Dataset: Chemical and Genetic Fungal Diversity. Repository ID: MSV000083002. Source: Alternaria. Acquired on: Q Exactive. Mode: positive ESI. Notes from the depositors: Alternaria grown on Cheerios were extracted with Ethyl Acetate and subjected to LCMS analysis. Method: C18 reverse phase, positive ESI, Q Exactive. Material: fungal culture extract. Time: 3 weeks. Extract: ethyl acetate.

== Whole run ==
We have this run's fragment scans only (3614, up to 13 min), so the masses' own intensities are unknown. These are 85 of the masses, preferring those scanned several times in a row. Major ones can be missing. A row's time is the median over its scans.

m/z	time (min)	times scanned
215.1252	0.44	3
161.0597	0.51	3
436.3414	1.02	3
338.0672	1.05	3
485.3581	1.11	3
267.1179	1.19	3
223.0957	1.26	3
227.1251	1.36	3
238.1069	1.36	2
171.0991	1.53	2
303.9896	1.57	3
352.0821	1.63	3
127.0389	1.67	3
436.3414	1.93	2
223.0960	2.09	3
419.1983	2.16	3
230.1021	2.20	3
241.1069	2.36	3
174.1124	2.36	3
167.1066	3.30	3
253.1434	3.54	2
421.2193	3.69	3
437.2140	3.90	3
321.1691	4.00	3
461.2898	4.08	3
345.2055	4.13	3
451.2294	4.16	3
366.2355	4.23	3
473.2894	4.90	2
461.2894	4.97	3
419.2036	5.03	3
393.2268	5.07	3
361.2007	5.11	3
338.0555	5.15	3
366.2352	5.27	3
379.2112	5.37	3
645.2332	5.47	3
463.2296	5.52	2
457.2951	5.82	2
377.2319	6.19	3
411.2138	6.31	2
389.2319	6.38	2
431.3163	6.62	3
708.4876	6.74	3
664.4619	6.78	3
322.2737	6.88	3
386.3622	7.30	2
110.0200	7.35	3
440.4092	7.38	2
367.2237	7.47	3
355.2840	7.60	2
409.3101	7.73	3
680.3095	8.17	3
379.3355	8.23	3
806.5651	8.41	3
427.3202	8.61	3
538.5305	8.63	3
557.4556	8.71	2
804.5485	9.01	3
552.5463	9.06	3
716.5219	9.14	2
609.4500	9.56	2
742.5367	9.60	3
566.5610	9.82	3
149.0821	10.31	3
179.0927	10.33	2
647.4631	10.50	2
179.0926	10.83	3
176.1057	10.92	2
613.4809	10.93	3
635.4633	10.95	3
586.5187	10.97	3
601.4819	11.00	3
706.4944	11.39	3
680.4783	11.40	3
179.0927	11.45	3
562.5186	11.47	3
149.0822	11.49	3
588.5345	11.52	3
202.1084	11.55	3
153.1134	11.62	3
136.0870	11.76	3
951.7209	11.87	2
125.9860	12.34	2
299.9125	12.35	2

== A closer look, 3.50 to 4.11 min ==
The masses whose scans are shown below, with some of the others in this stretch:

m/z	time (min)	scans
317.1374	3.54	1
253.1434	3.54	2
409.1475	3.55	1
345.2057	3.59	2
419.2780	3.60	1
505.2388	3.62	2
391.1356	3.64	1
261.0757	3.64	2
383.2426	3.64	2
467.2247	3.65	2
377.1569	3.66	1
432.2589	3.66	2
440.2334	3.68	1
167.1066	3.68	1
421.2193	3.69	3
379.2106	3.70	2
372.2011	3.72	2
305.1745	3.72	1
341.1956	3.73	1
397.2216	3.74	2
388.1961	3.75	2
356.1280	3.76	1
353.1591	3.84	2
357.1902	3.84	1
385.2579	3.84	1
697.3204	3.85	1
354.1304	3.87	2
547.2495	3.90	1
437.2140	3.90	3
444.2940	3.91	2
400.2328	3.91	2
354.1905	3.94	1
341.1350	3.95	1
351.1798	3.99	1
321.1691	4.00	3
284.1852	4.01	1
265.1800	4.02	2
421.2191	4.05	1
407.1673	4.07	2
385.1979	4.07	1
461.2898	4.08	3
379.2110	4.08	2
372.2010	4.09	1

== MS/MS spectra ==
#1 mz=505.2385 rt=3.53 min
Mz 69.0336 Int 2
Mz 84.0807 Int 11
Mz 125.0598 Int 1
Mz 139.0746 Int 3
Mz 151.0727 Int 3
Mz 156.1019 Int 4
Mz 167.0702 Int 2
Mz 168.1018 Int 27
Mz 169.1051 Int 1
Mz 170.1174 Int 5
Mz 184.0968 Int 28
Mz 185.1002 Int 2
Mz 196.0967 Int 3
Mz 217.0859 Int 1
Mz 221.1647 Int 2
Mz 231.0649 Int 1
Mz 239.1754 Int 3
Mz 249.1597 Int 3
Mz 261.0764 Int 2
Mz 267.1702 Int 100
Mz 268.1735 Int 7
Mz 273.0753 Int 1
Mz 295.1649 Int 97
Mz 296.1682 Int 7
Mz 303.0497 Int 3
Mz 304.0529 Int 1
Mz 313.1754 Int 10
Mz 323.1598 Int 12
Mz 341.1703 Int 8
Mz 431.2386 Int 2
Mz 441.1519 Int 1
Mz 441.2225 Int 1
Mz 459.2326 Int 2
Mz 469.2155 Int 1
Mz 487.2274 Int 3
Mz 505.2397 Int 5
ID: By mass alone: 170.1174 C9H16NO2+, 84.0807 C5H10N+.

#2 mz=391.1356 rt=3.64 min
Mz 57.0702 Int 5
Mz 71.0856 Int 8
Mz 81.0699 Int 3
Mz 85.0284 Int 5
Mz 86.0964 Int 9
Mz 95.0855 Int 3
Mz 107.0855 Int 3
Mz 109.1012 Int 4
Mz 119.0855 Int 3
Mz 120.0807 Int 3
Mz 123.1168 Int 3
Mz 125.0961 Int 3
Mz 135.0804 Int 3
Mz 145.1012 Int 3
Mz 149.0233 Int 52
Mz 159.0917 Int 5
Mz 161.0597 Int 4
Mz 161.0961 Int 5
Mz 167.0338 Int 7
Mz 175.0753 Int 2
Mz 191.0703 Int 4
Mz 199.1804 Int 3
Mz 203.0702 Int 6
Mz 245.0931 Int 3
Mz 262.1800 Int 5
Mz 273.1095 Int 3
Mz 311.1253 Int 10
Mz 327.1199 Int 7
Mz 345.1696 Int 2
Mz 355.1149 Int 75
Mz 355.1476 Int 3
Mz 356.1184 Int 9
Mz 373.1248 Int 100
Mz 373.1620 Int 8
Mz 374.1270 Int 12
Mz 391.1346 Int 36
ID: Ion C18H24NaO8+, likely [M+Na]+ of C18H24O8; structure open. Estimated probability 0.91.
Fragment ions:
57.0702: C4H9+
71.0856: C5H11+
85.0284: C4H5O2+
149.0233: C8H5O3+
161.0961: C11H13O+
167.0338: C8H7O4+
203.0702: C12H11O3+ loss of C6H13NaO5
311.1253: C17H20NaO4+ loss of CH4O4
327.1199: C17H20NaO5+ loss of CH2O2 + H2O
373.1248: C18H22NaO7+ loss of H2O
391.1346: C18H24NaO8+ (precursor)

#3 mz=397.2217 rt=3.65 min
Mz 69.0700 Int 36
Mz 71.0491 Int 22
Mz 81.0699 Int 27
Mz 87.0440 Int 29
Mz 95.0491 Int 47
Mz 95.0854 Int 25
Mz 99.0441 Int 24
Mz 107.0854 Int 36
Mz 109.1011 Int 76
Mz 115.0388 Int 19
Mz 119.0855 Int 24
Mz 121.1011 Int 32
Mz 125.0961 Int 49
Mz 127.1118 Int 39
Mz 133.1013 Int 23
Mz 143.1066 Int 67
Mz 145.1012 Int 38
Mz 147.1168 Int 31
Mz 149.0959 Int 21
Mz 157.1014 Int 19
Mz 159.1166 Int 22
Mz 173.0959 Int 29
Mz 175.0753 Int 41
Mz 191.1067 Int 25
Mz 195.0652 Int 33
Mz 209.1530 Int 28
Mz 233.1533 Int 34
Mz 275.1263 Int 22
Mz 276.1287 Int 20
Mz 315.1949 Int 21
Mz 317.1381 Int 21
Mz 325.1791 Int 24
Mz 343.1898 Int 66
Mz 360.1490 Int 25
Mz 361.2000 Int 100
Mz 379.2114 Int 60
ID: The ion is C21H33O7+. Estimated probability 1.00.
Fragment ions:
69.0700: C5H9+
71.0491: C4H7O+
81.0699: C6H9+
87.0440: C4H7O2+
95.0491: C6H7O+
95.0854: C7H11+
99.0441: C5H7O2+
107.0854: C8H11+
109.1011: C8H13+
115.0388: C5H7O3+
119.0855: C9H11+
125.0961: C8H13O+
127.1118: C8H15O+
133.1013: C10H13+
143.1066: C8H15O2+
145.1012: C11H13+
147.1168: C11H15+
149.0959: C10H13O+
157.1014: C12H13+
159.1166: C12H15+
173.0959: C12H13O+
175.0753: C11H11O2+
191.1067: C12H15O2+
195.0652: C10H11O4+
209.1530: C13H21O2+ loss of C8H12O5
233.1533: C15H21O2+ loss of C6H12O5
315.1949: C20H27O3+
317.1381: C18H21O5+
325.1791: C21H25O3+
343.1898: C21H27O4+ loss of 3 H2O
361.2000: C21H29O5+ loss of 2 H2O
379.2114: C21H31O6+ loss of H2O

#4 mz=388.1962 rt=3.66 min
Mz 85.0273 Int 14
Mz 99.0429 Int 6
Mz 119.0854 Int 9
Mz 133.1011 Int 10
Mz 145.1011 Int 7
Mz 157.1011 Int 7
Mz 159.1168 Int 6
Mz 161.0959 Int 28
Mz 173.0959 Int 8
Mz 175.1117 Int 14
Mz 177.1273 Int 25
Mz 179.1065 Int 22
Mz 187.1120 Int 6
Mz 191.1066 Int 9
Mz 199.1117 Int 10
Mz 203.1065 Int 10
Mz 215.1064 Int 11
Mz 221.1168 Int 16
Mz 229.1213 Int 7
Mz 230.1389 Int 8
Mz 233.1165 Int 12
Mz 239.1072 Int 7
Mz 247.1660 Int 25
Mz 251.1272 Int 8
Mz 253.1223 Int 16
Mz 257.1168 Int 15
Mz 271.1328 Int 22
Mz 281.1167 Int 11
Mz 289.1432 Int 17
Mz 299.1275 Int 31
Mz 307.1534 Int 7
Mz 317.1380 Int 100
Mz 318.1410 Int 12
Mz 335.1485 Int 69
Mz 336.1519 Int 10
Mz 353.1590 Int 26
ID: Ion C18H30NO8+, likely [M+NH4]+ of C18H26O8; structure open. Estimated probability 0.97.
Fragment ions:
119.0854: C9H11+
133.1011: C10H13+
145.1011: C11H13+
157.1011: C12H13+
159.1168: C12H15+
161.0959: C11H13O+
173.0959: C12H13O+
175.1117: C12H15O+
177.1273: C12H17O+
179.1065: C11H15O2+
187.1120: C13H15O+
191.1066: C12H15O2+ loss of C6H15NO6
199.1117: C14H15O+
203.1065: C13H15O2+
221.1168: C13H17O3+ loss of C5H13NO5
229.1213: C15H17O2+
230.1389: C11H20NO4+ loss of C7H10O4
239.1072: C16H15O2+
251.1272: C14H19O4+ loss of C4H11NO4
253.1223: C17H17O2+
257.1168: C16H17O3+
271.1328: C17H19O3+
289.1432: C17H21O4+
299.1275: C18H19O4+
307.1534: C17H23O5+
317.1380: C18H21O5+
335.1485: C18H23O6+ loss of 2 H2O + NH3
353.1590: C18H25O7+ loss of H2O + NH3

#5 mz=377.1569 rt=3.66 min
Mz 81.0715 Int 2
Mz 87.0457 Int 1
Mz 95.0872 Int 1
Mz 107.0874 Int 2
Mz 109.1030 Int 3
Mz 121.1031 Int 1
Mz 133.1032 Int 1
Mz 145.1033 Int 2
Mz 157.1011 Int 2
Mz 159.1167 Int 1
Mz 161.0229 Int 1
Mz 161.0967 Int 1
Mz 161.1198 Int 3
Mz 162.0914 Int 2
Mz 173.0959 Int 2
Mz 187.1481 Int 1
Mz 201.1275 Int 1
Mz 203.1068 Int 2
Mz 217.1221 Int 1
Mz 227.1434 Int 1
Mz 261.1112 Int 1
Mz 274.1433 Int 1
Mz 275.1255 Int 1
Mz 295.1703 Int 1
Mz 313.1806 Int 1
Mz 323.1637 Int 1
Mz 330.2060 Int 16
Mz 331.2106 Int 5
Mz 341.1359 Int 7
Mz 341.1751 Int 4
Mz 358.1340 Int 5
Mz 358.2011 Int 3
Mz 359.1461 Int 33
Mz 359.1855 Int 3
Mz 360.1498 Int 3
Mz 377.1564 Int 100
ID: Ion C18H26NaO7+, likely [M+Na]+ of C18H26O7; structure open. Estimated probability 0.98.
Fragment ions:
157.1011: C12H13+
159.1167: C12H15+
173.0959: C12H13O+
187.1481: C14H19+ loss of C4H7NaO7
201.1275: C14H17O+ loss of C4H9NaO6
203.1068: C13H15O2+ loss of C5H11NaO5
261.1112: C15H17O4+
359.1461: C18H24NaO6+ loss of H2O
377.1564: C18H26NaO7+ (precursor)

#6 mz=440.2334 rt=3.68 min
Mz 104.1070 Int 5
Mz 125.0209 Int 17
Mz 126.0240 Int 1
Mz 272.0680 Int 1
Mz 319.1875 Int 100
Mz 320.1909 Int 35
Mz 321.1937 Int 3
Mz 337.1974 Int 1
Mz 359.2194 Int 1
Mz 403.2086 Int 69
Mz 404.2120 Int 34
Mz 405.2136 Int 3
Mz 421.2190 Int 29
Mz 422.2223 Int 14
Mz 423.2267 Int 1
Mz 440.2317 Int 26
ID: Ion C21H36NaO8+, likely [M+Na]+ of C21H36O8; structure open. The selected precursor is its M+1 isotope peak. Estimated probability 0.86.

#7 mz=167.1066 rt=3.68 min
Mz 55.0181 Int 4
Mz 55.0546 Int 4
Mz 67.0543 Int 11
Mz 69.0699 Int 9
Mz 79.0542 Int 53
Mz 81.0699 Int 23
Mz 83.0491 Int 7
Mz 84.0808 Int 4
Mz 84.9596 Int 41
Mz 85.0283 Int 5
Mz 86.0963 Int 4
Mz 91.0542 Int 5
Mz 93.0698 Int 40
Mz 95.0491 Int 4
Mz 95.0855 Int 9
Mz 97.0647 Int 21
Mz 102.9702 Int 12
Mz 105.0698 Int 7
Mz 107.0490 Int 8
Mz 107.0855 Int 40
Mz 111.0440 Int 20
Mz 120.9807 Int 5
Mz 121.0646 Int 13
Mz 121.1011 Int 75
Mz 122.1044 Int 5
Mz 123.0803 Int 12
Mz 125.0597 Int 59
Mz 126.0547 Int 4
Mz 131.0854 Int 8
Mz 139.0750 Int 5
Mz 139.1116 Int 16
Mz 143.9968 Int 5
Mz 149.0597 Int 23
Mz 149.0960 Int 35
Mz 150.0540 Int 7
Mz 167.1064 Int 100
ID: Ion C10H15O2+, likely [M+H]+ of C10H14O2; structure open. Estimated probability 0.75.
Fragment ions:
55.0181: C3H3O+ loss of C7H12O
55.0546: C4H7+ loss of C6H8O2
67.0543: C5H7+ loss of C5H8O2
69.0699: C5H9+ loss of C5H6O2
79.0542: C6H7+ loss of C4H8O2
81.0699: C6H9+ loss of C4H6O2
83.0491: C5H7O+ loss of C5H8O
85.0283: C4H5O2+ loss of C6H10
91.0542: C7H7+ loss of C3H8O2
93.0698: C7H9+ loss of C3H6O2
95.0491: C6H7O+ loss of C4H8O
95.0855: C7H11+ loss of C3H4O2
97.0647: C6H9O+ loss of C4H6O
105.0698: C8H9+ loss of C2H6O2
107.0490: C7H7O+ loss of C3H8O
107.0855: C8H11+ loss of C2H4O2
111.0440: C6H7O2+ loss of C4H8
121.0646: C8H9O+ loss of C2H6O
123.0803: C8H11O+ loss of C2H4O
125.0597: C7H9O2+ loss of C3H6
131.0854: C10H11+ loss of 2 H2O
139.0750: C8H11O2+ loss of C2H4
139.1116: C9H15O+ loss of CO
149.0960: C10H13O+ loss of H2O
167.1064: C10H15O2+ (precursor)
Candidates for C10H14O2 [M+H]+, with the chance of each:
Perillic acid, C=C(C)C1CC=C(C(=O)O)CC1 20%
myrtenic acid, CC1(C)C2CC=C(C(=O)O)C1C2 6%
other 74%

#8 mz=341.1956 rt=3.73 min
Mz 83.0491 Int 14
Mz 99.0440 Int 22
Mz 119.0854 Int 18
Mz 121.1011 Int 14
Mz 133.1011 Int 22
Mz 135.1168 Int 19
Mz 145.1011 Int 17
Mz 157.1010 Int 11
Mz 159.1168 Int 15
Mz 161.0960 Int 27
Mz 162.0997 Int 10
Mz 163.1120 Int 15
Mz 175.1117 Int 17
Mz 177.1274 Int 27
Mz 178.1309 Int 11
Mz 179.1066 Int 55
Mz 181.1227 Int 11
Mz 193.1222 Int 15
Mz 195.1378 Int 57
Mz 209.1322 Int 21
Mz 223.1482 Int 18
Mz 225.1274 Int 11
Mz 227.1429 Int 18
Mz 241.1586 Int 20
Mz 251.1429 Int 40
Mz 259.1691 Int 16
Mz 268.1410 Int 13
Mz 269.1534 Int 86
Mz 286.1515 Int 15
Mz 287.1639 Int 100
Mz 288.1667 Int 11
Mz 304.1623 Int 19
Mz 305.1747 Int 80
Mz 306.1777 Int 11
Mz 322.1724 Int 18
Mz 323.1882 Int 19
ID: The ion is C18H29O6+. Estimated probability 0.99.
Fragment ions:
83.0491: C5H7O+
99.0440: C5H7O2+
119.0854: C9H11+
133.1011: C10H13+
135.1168: C10H15+
145.1011: C11H13+ loss of C7H16O6
157.1010: C12H13+
159.1168: C12H15+ loss of C6H14O6
161.0960: C11H13O+ loss of C7H16O5
163.1120: C11H15O+ loss of C7H14O5
175.1117: C12H15O+ loss of C6H14O5
177.1274: C12H17O+ loss of C6H12O5
179.1066: C11H15O2+ loss of C7H14O4
181.1227: C11H17O2+ loss of C7H12O4
193.1222: C12H17O2+ loss of C6H12O4
195.1378: C12H19O2+ loss of C6H10O4
209.1322: C16H17+
223.1482: C17H19+
225.1274: C16H17O+
227.1429: C16H19O+
241.1586: C17H21O+
251.1429: C18H19O+
259.1691: C17H23O2+
269.1534: C18H21O2+
287.1639: C18H23O3+ loss of 3 H2O
305.1747: C18H25O4+ loss of 2 H2O

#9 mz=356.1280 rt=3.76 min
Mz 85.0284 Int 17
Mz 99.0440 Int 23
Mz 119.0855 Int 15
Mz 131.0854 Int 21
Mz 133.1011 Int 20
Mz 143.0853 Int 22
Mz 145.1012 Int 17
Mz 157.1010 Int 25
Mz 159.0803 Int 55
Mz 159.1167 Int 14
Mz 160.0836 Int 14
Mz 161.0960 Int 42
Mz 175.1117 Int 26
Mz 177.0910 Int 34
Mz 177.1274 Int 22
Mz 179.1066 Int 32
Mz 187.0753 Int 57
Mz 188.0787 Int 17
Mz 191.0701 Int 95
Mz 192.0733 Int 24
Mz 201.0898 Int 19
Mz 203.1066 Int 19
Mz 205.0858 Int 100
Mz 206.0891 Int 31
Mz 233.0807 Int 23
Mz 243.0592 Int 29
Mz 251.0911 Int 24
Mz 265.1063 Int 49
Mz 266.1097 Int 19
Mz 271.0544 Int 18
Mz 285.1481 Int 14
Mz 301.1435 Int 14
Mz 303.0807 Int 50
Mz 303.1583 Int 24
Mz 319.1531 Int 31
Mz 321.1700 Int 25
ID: Likely calcium adduct ion: CaC11H28N2O6S+. Estimated probability 0.53.

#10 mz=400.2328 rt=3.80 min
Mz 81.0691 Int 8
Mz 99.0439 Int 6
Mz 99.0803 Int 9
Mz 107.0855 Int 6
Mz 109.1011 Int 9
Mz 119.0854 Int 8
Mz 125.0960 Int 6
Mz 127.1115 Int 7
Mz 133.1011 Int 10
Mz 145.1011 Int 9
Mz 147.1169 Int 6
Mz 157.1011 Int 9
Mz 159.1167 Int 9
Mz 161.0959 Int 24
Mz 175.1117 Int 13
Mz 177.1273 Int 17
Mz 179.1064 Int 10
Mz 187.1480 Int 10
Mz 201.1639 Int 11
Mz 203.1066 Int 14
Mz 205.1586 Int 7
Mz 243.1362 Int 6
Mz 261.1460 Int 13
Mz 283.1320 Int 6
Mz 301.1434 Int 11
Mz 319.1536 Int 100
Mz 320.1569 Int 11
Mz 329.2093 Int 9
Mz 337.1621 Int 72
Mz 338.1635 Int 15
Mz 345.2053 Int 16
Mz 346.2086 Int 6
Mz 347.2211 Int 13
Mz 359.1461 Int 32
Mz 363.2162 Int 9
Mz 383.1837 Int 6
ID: Ion C20H34NO7+, likely [M+NH4]+ of C20H30O7; structure open. Estimated probability 0.95.
Fragment ions:
81.0691: C6H9+
99.0439: C5H7O2+
99.0803: C6H11O+
107.0855: C8H11+
109.1011: C8H13+
119.0854: C9H11+
125.0960: C8H13O+
127.1115: C8H15O+
133.1011: C10H13+
145.1011: C11H13+
147.1169: C11H15+
157.1011: C12H13+
159.1167: C12H15+
161.0959: C11H13O+
175.1117: C12H15O+
177.1273: C12H17O+
179.1064: C11H15O2+
187.1480: C14H19+
201.1639: C15H21+ loss of C5H13NO7
203.1066: C13H15O2+
205.1586: C14H21O+ loss of C6H13NO6
283.1320: C18H19O3+
301.1434: C18H21O4+
319.1536: C18H23O5+

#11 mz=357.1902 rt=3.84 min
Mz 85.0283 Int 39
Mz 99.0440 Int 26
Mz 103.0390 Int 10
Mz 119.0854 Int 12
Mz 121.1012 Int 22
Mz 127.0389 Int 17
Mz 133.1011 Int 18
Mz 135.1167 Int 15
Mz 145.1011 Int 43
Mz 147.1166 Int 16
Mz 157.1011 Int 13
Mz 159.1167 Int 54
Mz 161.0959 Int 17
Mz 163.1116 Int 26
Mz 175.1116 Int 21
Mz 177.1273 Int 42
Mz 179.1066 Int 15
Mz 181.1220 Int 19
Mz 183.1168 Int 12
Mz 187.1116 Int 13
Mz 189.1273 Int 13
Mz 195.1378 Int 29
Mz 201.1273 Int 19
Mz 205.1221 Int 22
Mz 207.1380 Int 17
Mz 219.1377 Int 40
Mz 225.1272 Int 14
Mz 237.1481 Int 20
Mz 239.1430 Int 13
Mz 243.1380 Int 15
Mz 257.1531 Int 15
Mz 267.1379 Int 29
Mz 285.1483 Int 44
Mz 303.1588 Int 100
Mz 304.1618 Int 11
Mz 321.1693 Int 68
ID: Ion C18H29O7+, likely [M+H]+ of C18H28O7; structure open. Estimated probability 0.80.
Fragment ions:
85.0283: C4H5O2+
99.0440: C5H7O2+
103.0390: C4H7O3+
119.0854: C9H11+
127.0389: C6H7O3+
133.1011: C10H13+
135.1167: C10H15+
145.1011: C11H13+
147.1166: C11H15+
157.1011: C12H13+
159.1167: C12H15+ loss of C6H14O7
161.0959: C11H13O+ loss of C7H16O6
163.1116: C11H15O+ loss of C7H14O6
175.1116: C12H15O+ loss of C6H14O6
177.1273: C12H17O+ loss of C6H12O6
179.1066: C11H15O2+ loss of C7H14O5
181.1220: C11H17O2+ loss of C7H12O5
183.1168: C14H15+
187.1116: C13H15O+
189.1273: C13H17O+ loss of C5H12O6
195.1378: C12H19O2+ loss of C6H10O5
205.1221: C13H17O2+ loss of C5H12O5
207.1380: C13H19O2+ loss of C5H10O5
219.1377: C14H19O2+ loss of C4H10O5
225.1272: C16H17O+
237.1481: C14H21O3+ loss of C4H8O4
239.1430: C17H19O+
243.1380: C16H19O2+
257.1531: C17H21O2+
267.1379: C18H19O2+
285.1483: C18H21O3+
303.1588: C18H23O4+ loss of 3 H2O
321.1693: C18H25O5+ loss of 2 H2O

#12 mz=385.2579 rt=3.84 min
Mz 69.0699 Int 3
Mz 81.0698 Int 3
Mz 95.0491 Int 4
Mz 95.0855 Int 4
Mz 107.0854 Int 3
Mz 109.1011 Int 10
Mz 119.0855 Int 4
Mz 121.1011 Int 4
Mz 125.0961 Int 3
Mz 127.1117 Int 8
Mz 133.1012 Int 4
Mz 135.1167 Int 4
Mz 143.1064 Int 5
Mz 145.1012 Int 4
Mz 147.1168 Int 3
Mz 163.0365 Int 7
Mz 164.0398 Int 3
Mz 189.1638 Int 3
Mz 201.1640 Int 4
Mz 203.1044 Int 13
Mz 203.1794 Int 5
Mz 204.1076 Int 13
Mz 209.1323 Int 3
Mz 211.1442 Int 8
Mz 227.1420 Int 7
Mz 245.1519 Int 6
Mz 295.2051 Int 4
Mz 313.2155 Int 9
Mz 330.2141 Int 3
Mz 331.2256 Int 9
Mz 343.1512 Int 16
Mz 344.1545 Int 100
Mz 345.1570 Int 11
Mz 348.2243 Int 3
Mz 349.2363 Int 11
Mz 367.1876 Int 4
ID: Ion formula probably C21H37O6+. Much of the strong signal is not assigned to this ion.

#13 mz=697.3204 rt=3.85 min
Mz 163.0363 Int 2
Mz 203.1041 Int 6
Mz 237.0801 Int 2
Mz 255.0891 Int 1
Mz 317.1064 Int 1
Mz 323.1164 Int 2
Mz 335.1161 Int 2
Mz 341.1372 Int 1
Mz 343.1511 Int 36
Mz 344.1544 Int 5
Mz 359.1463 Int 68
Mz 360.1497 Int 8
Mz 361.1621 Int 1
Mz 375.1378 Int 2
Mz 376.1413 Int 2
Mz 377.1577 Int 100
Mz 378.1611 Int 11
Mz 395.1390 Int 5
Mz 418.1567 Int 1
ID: Ranked ion formulas (unconfirmed): C37H46N4NaO8+ 0.15.

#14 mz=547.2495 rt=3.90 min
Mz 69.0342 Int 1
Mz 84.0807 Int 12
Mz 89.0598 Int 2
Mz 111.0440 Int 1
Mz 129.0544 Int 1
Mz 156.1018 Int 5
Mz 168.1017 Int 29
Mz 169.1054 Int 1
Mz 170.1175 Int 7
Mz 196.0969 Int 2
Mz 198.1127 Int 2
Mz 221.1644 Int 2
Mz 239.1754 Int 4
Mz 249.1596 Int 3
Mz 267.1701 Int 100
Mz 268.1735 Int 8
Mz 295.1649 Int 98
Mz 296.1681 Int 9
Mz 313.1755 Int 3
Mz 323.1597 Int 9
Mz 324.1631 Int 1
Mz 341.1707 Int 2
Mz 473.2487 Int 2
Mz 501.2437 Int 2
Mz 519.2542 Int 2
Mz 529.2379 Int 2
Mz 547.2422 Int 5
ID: Level 4: C24H39N2O12+.
Fragment ions:
84.0807: C5H10N+
156.1018: C8H14NO2+
168.1017: C9H14NO2+
170.1175: C9H16NO2+
267.1701: C14H23N2O3+
295.1649: C15H23N2O4+
323.1597: C16H23N2O5+

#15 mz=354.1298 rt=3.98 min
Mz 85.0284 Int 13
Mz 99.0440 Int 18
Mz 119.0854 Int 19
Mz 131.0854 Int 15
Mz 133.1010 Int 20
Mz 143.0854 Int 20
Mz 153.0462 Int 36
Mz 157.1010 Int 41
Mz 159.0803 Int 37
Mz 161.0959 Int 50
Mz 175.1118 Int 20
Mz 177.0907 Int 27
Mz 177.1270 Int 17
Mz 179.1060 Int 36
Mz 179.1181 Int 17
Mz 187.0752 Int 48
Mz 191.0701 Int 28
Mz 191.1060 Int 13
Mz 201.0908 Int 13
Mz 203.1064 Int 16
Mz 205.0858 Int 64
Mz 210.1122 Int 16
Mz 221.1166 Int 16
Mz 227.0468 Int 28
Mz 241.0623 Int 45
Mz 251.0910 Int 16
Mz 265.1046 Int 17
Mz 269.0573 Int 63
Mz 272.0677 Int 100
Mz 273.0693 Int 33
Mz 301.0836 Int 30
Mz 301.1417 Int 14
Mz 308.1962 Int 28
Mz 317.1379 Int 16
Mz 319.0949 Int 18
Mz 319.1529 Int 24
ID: Ion formula probably C14H25ClNO7+. Estimated probability 0.79.
Fragment ions:
85.0284: C4H5O2+
99.0440: C5H7O2+
119.0854: C9H11+
131.0854: C10H11+
133.1010: C10H13+
143.0854: C11H11+
153.0462: C9H10Cl+
157.1010: C12H13+
159.0803: C11H11O+
161.0959: C11H13O+
175.1118: C12H15O+
177.0907: C11H13O2+
177.1270: C12H17O+
179.1060: C11H15O2+
187.0752: C12H11O2+
191.0701: C11H11O3+
191.1060: C12H15O2+
201.0908: C13H13O2+
203.1064: C13H15O2+
205.0858: C12H13O3+
210.1122: C11H16NO3+
221.1166: C13H17O3+
227.0468: C11H12ClO3+
241.0623: C12H14ClO3+
269.0573: C13H14ClO4+
272.0677: C12H15ClNO4+
301.0836: C14H18ClO5+ loss of 2 H2O + NH3
319.0949: C14H20ClO6+ loss of H2O + NH3

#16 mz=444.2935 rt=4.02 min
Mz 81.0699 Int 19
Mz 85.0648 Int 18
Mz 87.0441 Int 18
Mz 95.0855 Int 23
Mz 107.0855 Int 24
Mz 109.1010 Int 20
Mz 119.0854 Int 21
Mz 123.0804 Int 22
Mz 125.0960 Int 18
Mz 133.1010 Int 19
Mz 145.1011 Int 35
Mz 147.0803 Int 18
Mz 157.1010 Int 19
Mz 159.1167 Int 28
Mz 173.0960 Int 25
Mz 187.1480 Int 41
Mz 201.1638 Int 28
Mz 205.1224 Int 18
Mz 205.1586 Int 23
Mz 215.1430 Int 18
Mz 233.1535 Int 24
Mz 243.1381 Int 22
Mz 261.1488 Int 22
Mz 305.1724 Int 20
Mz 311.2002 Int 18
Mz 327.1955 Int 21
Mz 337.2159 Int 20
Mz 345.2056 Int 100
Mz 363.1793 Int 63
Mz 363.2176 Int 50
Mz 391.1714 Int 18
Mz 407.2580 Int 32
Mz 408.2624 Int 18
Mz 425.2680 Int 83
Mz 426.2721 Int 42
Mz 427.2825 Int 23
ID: By mass alone: 159.1167 C12H15+, 157.1010 C12H13+, 145.1011 C11H13+, 133.1010 C10H13+, 125.0960 C8H13O+, 123.0804 C8H11O+, 119.0854 C9H11+, 109.1010 C8H13+, 107.0855 C8H11+, 95.0855 C7H11+, 87.0441 C4H7O2+, 85.0648 C5H9O+, 81.0699 C6H9+.

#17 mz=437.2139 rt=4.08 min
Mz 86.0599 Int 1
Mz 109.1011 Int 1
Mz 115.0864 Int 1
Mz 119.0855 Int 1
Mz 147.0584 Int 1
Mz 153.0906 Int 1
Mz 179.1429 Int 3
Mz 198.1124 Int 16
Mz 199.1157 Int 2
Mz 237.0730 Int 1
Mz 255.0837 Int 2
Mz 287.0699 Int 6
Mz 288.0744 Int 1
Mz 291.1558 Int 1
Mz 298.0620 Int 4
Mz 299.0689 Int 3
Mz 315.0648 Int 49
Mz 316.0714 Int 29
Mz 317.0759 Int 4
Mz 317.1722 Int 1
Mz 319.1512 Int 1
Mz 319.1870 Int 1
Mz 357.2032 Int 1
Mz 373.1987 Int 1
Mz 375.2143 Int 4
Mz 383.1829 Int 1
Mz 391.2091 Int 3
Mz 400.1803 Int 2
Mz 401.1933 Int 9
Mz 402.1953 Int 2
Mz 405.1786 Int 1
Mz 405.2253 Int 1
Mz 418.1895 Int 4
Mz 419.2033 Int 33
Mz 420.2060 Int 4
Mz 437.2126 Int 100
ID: Ion C21H34NaO8+, likely [M+Na]+ of C21H34O8; structure open.

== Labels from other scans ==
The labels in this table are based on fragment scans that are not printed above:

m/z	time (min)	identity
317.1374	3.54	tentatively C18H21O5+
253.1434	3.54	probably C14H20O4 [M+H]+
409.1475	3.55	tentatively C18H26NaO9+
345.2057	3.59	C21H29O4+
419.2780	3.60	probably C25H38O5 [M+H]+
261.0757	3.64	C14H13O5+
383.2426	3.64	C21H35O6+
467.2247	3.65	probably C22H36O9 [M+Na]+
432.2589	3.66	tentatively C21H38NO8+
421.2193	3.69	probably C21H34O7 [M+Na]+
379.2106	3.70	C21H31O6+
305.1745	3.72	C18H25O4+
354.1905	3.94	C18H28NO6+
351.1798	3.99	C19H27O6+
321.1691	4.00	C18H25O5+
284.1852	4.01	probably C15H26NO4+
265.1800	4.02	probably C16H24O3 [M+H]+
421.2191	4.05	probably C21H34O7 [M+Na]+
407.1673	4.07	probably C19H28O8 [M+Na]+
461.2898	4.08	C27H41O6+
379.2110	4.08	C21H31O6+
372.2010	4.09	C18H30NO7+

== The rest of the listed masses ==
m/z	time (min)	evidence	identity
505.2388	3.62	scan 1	unknown
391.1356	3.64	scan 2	probably C18H24O8 [M+Na]+
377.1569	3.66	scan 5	probably C18H26O7 [M+Na]+
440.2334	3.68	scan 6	perhaps an isotope peak of C21H36NaO8+
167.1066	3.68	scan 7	probably C10H14O2 [M+H]+
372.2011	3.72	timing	probably [M+NH4]+ of the molecule that gives 377.1569 (C18H26O7)
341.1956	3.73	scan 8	C18H29O6+
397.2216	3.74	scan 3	C21H33O7+
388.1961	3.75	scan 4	probably C18H26O8 [M+NH4]+
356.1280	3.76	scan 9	probably a calcium adduct ion
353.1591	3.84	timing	probably [M+H-H2O]+ of the molecule that gives 388.1961 (C18H26O8)
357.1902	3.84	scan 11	probably C18H28O7 [M+H]+
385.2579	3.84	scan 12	tentatively C21H37O6+ (the spectrum may be mixed)
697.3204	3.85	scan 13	unknown
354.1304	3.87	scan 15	tentatively C14H25ClNO7+
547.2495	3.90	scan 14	C24H39N2O12+
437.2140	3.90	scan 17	probably C21H34O8 [M+Na]+
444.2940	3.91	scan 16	unknown
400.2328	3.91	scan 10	probably C20H30O7 [M+NH4]+
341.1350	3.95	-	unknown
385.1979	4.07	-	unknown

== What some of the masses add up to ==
- At 3.66 min, 2 masses probably come from one molecule, C18H26O7: 377.1569 [M+Na]+ and 372.2011 [M+NH4]+.
- At 3.75 min, 2 masses probably come from one molecule, C18H26O8: 388.1961 [M+NH4]+ and 353.1591 [M+H-H2O]+.